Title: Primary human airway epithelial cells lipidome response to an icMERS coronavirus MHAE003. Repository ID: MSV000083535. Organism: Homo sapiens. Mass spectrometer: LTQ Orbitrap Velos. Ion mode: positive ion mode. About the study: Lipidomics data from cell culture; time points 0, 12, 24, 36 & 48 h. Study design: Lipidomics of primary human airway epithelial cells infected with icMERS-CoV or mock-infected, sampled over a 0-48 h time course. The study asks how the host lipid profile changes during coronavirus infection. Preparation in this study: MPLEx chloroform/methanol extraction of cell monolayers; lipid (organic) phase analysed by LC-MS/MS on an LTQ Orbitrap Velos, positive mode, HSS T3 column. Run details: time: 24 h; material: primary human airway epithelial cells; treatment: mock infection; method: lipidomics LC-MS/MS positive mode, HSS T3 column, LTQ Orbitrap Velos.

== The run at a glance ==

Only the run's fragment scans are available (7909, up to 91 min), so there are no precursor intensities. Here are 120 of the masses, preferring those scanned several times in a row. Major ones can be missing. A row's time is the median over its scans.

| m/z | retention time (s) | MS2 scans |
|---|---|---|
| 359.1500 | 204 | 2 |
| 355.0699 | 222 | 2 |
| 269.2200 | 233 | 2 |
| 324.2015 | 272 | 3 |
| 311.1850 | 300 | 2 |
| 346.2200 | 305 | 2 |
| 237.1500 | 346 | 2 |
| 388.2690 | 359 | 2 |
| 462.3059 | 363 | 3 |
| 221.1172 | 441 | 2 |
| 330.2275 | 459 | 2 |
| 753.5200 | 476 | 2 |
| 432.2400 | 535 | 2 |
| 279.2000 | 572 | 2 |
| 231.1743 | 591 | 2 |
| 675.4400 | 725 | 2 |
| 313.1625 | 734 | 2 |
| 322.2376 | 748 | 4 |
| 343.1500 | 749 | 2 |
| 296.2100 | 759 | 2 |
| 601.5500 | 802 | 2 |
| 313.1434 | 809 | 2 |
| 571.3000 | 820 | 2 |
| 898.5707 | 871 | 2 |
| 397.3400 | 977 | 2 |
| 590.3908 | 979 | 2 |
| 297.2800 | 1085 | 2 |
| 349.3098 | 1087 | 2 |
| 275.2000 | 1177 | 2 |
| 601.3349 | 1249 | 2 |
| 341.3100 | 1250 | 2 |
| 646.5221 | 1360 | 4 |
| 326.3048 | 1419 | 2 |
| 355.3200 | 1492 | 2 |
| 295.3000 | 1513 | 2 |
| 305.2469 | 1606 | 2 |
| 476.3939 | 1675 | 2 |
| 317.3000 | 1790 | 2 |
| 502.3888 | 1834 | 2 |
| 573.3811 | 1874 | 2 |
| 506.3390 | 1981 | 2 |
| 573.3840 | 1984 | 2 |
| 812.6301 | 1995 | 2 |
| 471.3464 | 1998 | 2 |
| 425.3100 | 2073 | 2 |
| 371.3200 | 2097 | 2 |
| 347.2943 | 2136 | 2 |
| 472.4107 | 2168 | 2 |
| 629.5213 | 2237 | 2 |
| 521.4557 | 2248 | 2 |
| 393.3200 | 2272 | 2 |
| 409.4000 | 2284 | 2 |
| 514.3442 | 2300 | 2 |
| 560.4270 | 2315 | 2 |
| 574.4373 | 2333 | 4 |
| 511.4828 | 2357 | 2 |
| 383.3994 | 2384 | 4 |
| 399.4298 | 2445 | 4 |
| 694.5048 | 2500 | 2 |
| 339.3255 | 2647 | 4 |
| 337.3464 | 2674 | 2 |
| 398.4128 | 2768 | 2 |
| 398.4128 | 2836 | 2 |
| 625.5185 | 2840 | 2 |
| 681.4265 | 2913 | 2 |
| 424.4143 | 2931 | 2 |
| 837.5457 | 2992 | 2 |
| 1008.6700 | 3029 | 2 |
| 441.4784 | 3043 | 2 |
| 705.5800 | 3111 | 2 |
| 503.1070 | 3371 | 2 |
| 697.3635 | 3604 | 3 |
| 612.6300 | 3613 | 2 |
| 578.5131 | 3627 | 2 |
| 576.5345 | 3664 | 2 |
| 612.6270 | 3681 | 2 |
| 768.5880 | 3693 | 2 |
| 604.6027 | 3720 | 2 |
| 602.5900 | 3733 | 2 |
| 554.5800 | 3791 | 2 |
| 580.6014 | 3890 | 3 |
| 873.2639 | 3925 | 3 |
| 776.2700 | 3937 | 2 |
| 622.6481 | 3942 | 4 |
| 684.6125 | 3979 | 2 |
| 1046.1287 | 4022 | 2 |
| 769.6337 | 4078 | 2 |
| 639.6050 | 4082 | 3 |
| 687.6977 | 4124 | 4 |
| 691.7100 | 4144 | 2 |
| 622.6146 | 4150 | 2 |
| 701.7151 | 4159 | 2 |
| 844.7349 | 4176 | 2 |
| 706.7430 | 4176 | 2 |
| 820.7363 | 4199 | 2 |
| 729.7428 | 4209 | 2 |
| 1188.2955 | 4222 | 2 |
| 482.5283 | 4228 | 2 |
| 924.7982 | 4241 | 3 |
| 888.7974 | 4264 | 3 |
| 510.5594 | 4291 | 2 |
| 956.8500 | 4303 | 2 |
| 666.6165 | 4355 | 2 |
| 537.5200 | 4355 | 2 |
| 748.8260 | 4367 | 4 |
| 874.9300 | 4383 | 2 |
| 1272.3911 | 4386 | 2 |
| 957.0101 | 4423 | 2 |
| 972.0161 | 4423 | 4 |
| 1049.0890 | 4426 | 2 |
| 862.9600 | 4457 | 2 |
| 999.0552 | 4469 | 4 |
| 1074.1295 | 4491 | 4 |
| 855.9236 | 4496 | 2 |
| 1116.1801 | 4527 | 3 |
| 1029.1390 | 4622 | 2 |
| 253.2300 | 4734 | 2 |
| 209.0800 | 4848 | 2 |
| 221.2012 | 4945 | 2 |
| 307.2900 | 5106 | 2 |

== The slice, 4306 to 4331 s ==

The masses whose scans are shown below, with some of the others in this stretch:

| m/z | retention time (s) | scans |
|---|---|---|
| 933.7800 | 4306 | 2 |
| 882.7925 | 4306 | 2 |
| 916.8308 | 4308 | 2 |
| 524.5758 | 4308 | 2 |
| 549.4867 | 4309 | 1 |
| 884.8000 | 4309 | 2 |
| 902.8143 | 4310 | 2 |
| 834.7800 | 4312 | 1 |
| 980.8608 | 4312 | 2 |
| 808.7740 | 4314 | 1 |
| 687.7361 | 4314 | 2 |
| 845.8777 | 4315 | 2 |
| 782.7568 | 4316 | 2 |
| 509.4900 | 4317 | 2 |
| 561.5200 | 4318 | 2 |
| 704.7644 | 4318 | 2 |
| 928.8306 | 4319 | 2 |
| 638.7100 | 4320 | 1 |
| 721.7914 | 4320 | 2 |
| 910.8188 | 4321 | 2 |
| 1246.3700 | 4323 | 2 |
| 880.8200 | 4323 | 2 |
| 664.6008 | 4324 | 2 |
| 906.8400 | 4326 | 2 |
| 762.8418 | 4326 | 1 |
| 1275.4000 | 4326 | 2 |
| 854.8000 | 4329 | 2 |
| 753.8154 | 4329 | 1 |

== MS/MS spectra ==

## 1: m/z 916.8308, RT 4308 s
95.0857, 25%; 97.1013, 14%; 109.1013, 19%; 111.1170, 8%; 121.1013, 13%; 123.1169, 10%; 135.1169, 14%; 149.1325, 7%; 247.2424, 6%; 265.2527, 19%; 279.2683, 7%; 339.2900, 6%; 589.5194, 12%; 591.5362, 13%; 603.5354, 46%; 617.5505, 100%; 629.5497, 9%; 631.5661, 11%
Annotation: Fragment formulas: 617.5505 C40H73O4+, 603.5354 C39H71O4+, 265.2527 C18H33O+, 135.1169 C10H15+, 109.1013 C8H13+, 95.0857 C7H11+. Level 3: TG 55:3 | C58H106O6 | [M+NH4]+.

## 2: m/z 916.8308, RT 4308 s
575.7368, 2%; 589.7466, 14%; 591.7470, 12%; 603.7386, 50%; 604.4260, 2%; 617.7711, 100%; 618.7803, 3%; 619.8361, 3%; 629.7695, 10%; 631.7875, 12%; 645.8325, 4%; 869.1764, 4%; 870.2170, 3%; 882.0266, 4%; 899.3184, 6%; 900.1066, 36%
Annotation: Best ion formula, uncertain: C58H110NO6+.

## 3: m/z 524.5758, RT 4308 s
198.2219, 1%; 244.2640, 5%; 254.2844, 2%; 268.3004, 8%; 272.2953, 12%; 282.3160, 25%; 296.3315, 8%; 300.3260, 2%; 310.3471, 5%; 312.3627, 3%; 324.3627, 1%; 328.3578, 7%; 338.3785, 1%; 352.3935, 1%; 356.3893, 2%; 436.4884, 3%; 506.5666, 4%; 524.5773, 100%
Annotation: Assigned product ions: 328.3578 C21H46NO+, 310.3471 C21H44N+, 296.3315 C20H42N+, 282.3160 C19H40N+, 272.2953 C17H38NO+, 268.3004 C18H38N+. C35H74NO+; most likely C35H73NO as [M+H]+. No structure assigned. Confidence 0.96. Class: Organonitrogen compounds.
Ranked candidates for C35H73NO [M+H]+:
  CCCCCCCCCCCCCCCCCC[NH+]([O-])CCCCCCCCCCCCCCCCC (in silico), p=12%
  something else, p=88%

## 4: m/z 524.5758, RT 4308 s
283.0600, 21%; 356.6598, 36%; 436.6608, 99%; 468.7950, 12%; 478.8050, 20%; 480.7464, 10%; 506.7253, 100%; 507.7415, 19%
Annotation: Composition C35H74NO+; not identified further. This scan alone may not settle the call.

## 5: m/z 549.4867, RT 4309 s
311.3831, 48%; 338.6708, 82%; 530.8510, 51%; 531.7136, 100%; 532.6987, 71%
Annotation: Composition C35H65O4+; not identified further. This scan alone may not settle the call.

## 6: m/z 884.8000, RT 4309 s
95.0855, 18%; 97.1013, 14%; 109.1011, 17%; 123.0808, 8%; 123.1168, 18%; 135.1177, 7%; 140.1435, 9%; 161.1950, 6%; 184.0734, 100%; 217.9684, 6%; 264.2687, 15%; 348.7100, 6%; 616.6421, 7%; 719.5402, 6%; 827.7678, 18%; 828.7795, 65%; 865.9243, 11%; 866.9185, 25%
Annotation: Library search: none. No formula scored well. By mass alone: 140.1435 C9H18N+, 123.1168 C9H15+, 109.1011 C8H13+, 97.1013 C7H13+, 95.0855 C7H11+.

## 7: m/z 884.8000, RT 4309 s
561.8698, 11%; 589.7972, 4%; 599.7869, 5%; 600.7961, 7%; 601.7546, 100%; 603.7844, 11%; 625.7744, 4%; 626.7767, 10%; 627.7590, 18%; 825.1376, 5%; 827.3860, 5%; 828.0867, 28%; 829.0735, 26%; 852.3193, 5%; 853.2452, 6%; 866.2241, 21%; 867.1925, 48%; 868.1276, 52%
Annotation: Best ion formula, uncertain: C57H106NO5+. This scan alone may not settle the call.

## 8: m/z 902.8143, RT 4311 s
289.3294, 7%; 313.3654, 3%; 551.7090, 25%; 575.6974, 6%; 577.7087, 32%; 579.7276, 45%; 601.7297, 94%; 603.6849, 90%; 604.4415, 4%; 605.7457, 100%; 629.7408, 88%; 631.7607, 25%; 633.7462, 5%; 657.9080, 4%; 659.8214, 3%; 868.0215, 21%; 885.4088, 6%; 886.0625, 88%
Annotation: Composition C57H108NO6+; not identified further.

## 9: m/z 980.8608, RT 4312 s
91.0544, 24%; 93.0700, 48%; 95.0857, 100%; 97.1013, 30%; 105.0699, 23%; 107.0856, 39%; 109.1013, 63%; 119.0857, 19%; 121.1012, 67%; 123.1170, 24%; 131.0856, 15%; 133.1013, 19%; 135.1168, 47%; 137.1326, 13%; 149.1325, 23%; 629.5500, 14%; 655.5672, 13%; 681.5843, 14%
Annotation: Assigned product ions: 135.1168 C10H15+, 121.1012 C9H13+, 109.1013 C8H13+, 107.0856 C8H11+, 95.0857 C7H11+, 93.0700 C7H9+. Best ion formula, uncertain: C63H114NO6+.

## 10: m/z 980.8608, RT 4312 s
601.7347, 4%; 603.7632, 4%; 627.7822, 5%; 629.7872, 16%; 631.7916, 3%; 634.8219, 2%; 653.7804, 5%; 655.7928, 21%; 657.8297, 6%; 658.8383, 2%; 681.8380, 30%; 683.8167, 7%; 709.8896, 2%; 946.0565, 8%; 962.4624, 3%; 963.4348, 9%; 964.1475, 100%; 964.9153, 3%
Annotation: Best ion formula, uncertain: C63H114NO6+. This scan alone may not settle the call. Some main peaks are unassigned, so the spectrum may be mixed.

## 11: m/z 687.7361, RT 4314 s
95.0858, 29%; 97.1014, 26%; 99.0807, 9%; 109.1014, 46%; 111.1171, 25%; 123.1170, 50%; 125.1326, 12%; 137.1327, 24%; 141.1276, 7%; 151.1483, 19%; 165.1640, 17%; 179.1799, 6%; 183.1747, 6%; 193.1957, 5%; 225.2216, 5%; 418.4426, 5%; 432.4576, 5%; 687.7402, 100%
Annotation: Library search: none. Ranked ion formulas (unconfirmed): C48H95O+, score 0.43. By mass alone: 123.1170 C9H15+, 111.1171 C8H15+, 109.1014 C8H13+, 97.1014 C7H13+, 95.0858 C7H11+.

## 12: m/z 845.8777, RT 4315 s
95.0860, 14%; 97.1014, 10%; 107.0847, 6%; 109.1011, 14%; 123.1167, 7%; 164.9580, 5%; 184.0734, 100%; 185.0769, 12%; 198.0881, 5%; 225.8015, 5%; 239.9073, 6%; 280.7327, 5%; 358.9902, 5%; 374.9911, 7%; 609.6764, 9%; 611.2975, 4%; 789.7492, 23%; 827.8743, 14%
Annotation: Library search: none. No formula scored well. By mass alone: 123.1167 C9H15+, 109.1011 C8H13+, 97.1014 C7H13+, 95.0860 C7H11+.

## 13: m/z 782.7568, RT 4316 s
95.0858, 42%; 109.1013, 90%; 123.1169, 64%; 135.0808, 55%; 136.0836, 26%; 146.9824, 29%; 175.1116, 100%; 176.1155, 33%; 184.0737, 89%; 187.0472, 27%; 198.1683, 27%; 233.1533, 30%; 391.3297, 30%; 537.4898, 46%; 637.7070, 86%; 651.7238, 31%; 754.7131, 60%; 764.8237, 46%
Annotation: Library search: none. No formula scored well. By mass alone: 123.1169 C9H15+, 109.1013 C8H13+, 95.0858 C7H11+.

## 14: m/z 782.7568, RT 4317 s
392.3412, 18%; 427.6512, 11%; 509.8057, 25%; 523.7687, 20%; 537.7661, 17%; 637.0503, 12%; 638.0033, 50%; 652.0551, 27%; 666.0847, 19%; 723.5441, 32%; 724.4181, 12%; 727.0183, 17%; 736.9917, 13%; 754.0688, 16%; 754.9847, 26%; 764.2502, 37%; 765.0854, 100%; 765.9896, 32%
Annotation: Best ion formula, uncertain: C49H100NO5+. This scan alone may not settle the call.

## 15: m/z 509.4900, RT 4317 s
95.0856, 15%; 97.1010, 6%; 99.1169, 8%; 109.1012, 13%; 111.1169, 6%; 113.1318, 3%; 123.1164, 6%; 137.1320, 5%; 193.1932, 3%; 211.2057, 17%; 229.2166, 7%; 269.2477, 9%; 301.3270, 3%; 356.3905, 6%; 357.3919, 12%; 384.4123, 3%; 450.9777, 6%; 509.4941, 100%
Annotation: Peaks explained: 211.2057 C14H27O+, 109.1012 C8H13+, 95.0856 C7H11+. Best ion formula, uncertain: C33H65O3+. Confidence 0.81.

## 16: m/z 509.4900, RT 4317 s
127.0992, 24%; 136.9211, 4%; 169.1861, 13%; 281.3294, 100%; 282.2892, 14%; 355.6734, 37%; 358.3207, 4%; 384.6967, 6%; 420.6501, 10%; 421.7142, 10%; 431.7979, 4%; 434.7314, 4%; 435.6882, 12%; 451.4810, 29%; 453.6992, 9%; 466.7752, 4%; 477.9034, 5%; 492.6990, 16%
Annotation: Best ion formula, uncertain: C33H65O3+. This scan alone may not settle the call.

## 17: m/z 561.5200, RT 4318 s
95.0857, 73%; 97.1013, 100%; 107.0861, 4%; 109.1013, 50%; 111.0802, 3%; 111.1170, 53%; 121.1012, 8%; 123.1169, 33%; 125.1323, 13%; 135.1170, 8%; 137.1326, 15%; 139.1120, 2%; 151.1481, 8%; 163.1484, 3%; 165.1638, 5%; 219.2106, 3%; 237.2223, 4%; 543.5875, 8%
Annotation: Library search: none. Ranked ion formulas (unconfirmed): C32H69N2O5+, score 0.27; C37H69O3+, score 0.22. By mass alone: 123.1169 C9H15+, 111.1170 C8H15+, 109.1013 C8H13+, 97.1013 C7H13+, 95.0857 C7H11+.

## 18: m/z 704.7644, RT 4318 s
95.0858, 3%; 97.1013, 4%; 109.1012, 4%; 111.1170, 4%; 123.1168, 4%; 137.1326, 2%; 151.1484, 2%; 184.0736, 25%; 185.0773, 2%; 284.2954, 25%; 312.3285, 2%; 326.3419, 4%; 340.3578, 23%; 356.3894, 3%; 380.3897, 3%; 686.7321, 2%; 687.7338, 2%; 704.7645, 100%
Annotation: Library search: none. No formula scored well. By mass alone: 123.1168 C9H15+, 111.1170 C8H15+, 109.1012 C8H13+, 97.1013 C7H13+, 95.0858 C7H11+.

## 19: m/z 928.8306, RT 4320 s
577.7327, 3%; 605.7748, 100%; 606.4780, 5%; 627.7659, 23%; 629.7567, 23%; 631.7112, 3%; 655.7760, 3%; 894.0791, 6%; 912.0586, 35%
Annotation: Best ion formula, uncertain: C59H110NO6+.

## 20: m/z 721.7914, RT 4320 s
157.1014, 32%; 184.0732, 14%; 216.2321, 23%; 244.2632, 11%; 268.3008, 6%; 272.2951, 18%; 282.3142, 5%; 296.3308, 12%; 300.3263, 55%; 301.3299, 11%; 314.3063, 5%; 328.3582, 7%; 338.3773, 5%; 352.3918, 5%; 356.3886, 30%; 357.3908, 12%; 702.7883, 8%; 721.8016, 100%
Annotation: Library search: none. Ranked ion formulas (unconfirmed): C48H101N2O+, score 0.09. By mass alone: 157.1014 C12H13+.

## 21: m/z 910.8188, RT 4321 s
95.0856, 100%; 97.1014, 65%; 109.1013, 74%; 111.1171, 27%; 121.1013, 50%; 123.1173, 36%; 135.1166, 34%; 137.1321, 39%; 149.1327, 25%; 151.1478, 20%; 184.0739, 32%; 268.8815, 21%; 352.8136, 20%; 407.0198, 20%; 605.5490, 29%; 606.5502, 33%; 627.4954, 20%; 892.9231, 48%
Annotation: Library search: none. No formula scored well. By mass alone: 137.1321 C10H17+, 121.1013 C9H13+, 109.1013 C8H13+, 97.1014 C7H13+, 95.0856 C7H11+.

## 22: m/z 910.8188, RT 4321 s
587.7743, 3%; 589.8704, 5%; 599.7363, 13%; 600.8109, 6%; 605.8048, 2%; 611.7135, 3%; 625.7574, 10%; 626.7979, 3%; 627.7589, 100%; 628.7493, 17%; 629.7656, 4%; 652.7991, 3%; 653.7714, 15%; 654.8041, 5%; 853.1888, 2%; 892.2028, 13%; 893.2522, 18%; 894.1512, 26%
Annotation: Best ion formula, uncertain: C59H108NO5+. This scan alone may not settle the call.

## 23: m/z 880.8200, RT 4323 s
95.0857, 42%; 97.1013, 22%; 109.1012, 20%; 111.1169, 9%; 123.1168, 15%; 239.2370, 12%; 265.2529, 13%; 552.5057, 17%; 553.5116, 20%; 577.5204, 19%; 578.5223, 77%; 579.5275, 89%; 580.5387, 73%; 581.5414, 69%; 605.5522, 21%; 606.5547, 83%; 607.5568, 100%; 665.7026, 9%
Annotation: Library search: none. No formula scored well. By mass alone: 123.1168 C9H15+, 111.1169 C8H15+, 109.1012 C8H13+, 97.1013 C7H13+, 95.0857 C7H11+.

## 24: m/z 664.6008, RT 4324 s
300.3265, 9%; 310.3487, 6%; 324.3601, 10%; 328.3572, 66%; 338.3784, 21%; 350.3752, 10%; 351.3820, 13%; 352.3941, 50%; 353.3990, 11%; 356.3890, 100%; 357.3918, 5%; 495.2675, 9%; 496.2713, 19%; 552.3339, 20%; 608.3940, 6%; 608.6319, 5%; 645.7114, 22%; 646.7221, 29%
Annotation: Fragments: 356.3890 C23H50NO+, 352.3941 C24H50N+, 328.3572 C21H46NO+. Best ion formula, uncertain: C45H78NO2+. Confidence 0.55.

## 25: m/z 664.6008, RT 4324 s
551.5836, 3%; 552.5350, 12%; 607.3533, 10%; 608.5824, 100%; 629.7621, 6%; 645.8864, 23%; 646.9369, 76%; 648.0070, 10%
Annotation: Likely inorganic or metal-containing ion. Confidence 0.80.

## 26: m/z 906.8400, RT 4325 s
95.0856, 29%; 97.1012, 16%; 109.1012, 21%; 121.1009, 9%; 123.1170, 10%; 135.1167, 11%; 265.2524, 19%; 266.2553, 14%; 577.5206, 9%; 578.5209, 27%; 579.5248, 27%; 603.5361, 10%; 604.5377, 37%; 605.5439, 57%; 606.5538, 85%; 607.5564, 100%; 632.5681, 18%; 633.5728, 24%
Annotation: Best ion formula, uncertain: C57H112NO6+. This scan alone may not settle the call.

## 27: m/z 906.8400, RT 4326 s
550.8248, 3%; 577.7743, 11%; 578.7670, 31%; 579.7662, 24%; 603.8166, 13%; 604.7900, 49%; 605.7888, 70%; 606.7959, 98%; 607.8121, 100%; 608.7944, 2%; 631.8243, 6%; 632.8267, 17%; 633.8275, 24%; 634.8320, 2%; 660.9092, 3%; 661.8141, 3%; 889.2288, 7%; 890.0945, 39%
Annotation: Best ion formula, uncertain: C57H112NO6+. This scan alone may not settle the call.

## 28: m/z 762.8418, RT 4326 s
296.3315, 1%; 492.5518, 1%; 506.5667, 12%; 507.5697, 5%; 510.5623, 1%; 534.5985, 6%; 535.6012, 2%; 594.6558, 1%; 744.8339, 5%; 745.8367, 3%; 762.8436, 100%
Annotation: Fragment formulas: 534.5985 C37H76N+, 506.5667 C35H72N+. [M]+ of C52H108NO; a weak lead is hexadecyl-hydroxy-dioctadecylazanium, CCCCCCCCCCCCCCCCCC[N+](O)(CCCCCCCCCCCCCCCC)CCCCCCCCCCCCCCCCCC or something close to it. Confidence 0.69.

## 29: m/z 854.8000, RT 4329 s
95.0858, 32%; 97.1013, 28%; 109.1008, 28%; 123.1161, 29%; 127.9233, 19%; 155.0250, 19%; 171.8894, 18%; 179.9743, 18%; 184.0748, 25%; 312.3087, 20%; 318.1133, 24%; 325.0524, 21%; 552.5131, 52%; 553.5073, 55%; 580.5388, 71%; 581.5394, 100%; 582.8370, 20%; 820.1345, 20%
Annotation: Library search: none. No formula scored well. By mass alone: 109.1008 C8H13+, 97.1013 C7H13+, 95.0858 C7H11+.

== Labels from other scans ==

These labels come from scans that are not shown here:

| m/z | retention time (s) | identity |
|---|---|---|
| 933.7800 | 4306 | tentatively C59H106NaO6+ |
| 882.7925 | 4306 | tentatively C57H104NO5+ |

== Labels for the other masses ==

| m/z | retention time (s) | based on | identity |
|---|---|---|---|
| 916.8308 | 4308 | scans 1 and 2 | TG 55:3, C58H106O6 [M+NH4]+ |
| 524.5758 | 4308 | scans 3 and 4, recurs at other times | probably C35H73NO [M+H]+ (perhaps background, or a peak's tail) |
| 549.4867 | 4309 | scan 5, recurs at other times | probably C35H65O4+ (perhaps background, or a peak's tail) |
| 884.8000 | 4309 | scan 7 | tentatively C57H106NO5+ |
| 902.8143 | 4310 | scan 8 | probably C57H108NO6+ |
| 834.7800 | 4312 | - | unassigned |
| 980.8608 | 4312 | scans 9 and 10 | tentatively C63H114NO6+ |
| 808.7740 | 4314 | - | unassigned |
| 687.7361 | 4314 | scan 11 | unassigned |
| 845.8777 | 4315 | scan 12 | unassigned |
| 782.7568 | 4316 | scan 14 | tentatively C49H100NO5+ |
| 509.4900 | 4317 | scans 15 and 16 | tentatively C33H65O3+ |
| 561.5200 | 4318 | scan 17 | unassigned |
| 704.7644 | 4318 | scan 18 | unassigned |
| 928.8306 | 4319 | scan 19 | tentatively C59H110NO6+ |
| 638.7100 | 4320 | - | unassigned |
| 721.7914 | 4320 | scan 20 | unassigned |
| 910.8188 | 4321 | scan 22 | tentatively C59H108NO5+ |
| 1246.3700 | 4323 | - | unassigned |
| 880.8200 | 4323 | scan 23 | unassigned |
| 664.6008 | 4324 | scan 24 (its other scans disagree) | tentatively C45H78NO2+ |
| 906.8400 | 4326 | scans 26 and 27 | tentatively C57H112NO6+ |
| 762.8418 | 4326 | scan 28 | tentatively hexadecyl-hydroxy-dioctadecylazanium or an isomer, C52H108NO [M]+, usually a lab contaminant |
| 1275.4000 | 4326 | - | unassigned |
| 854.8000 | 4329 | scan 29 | unassigned |
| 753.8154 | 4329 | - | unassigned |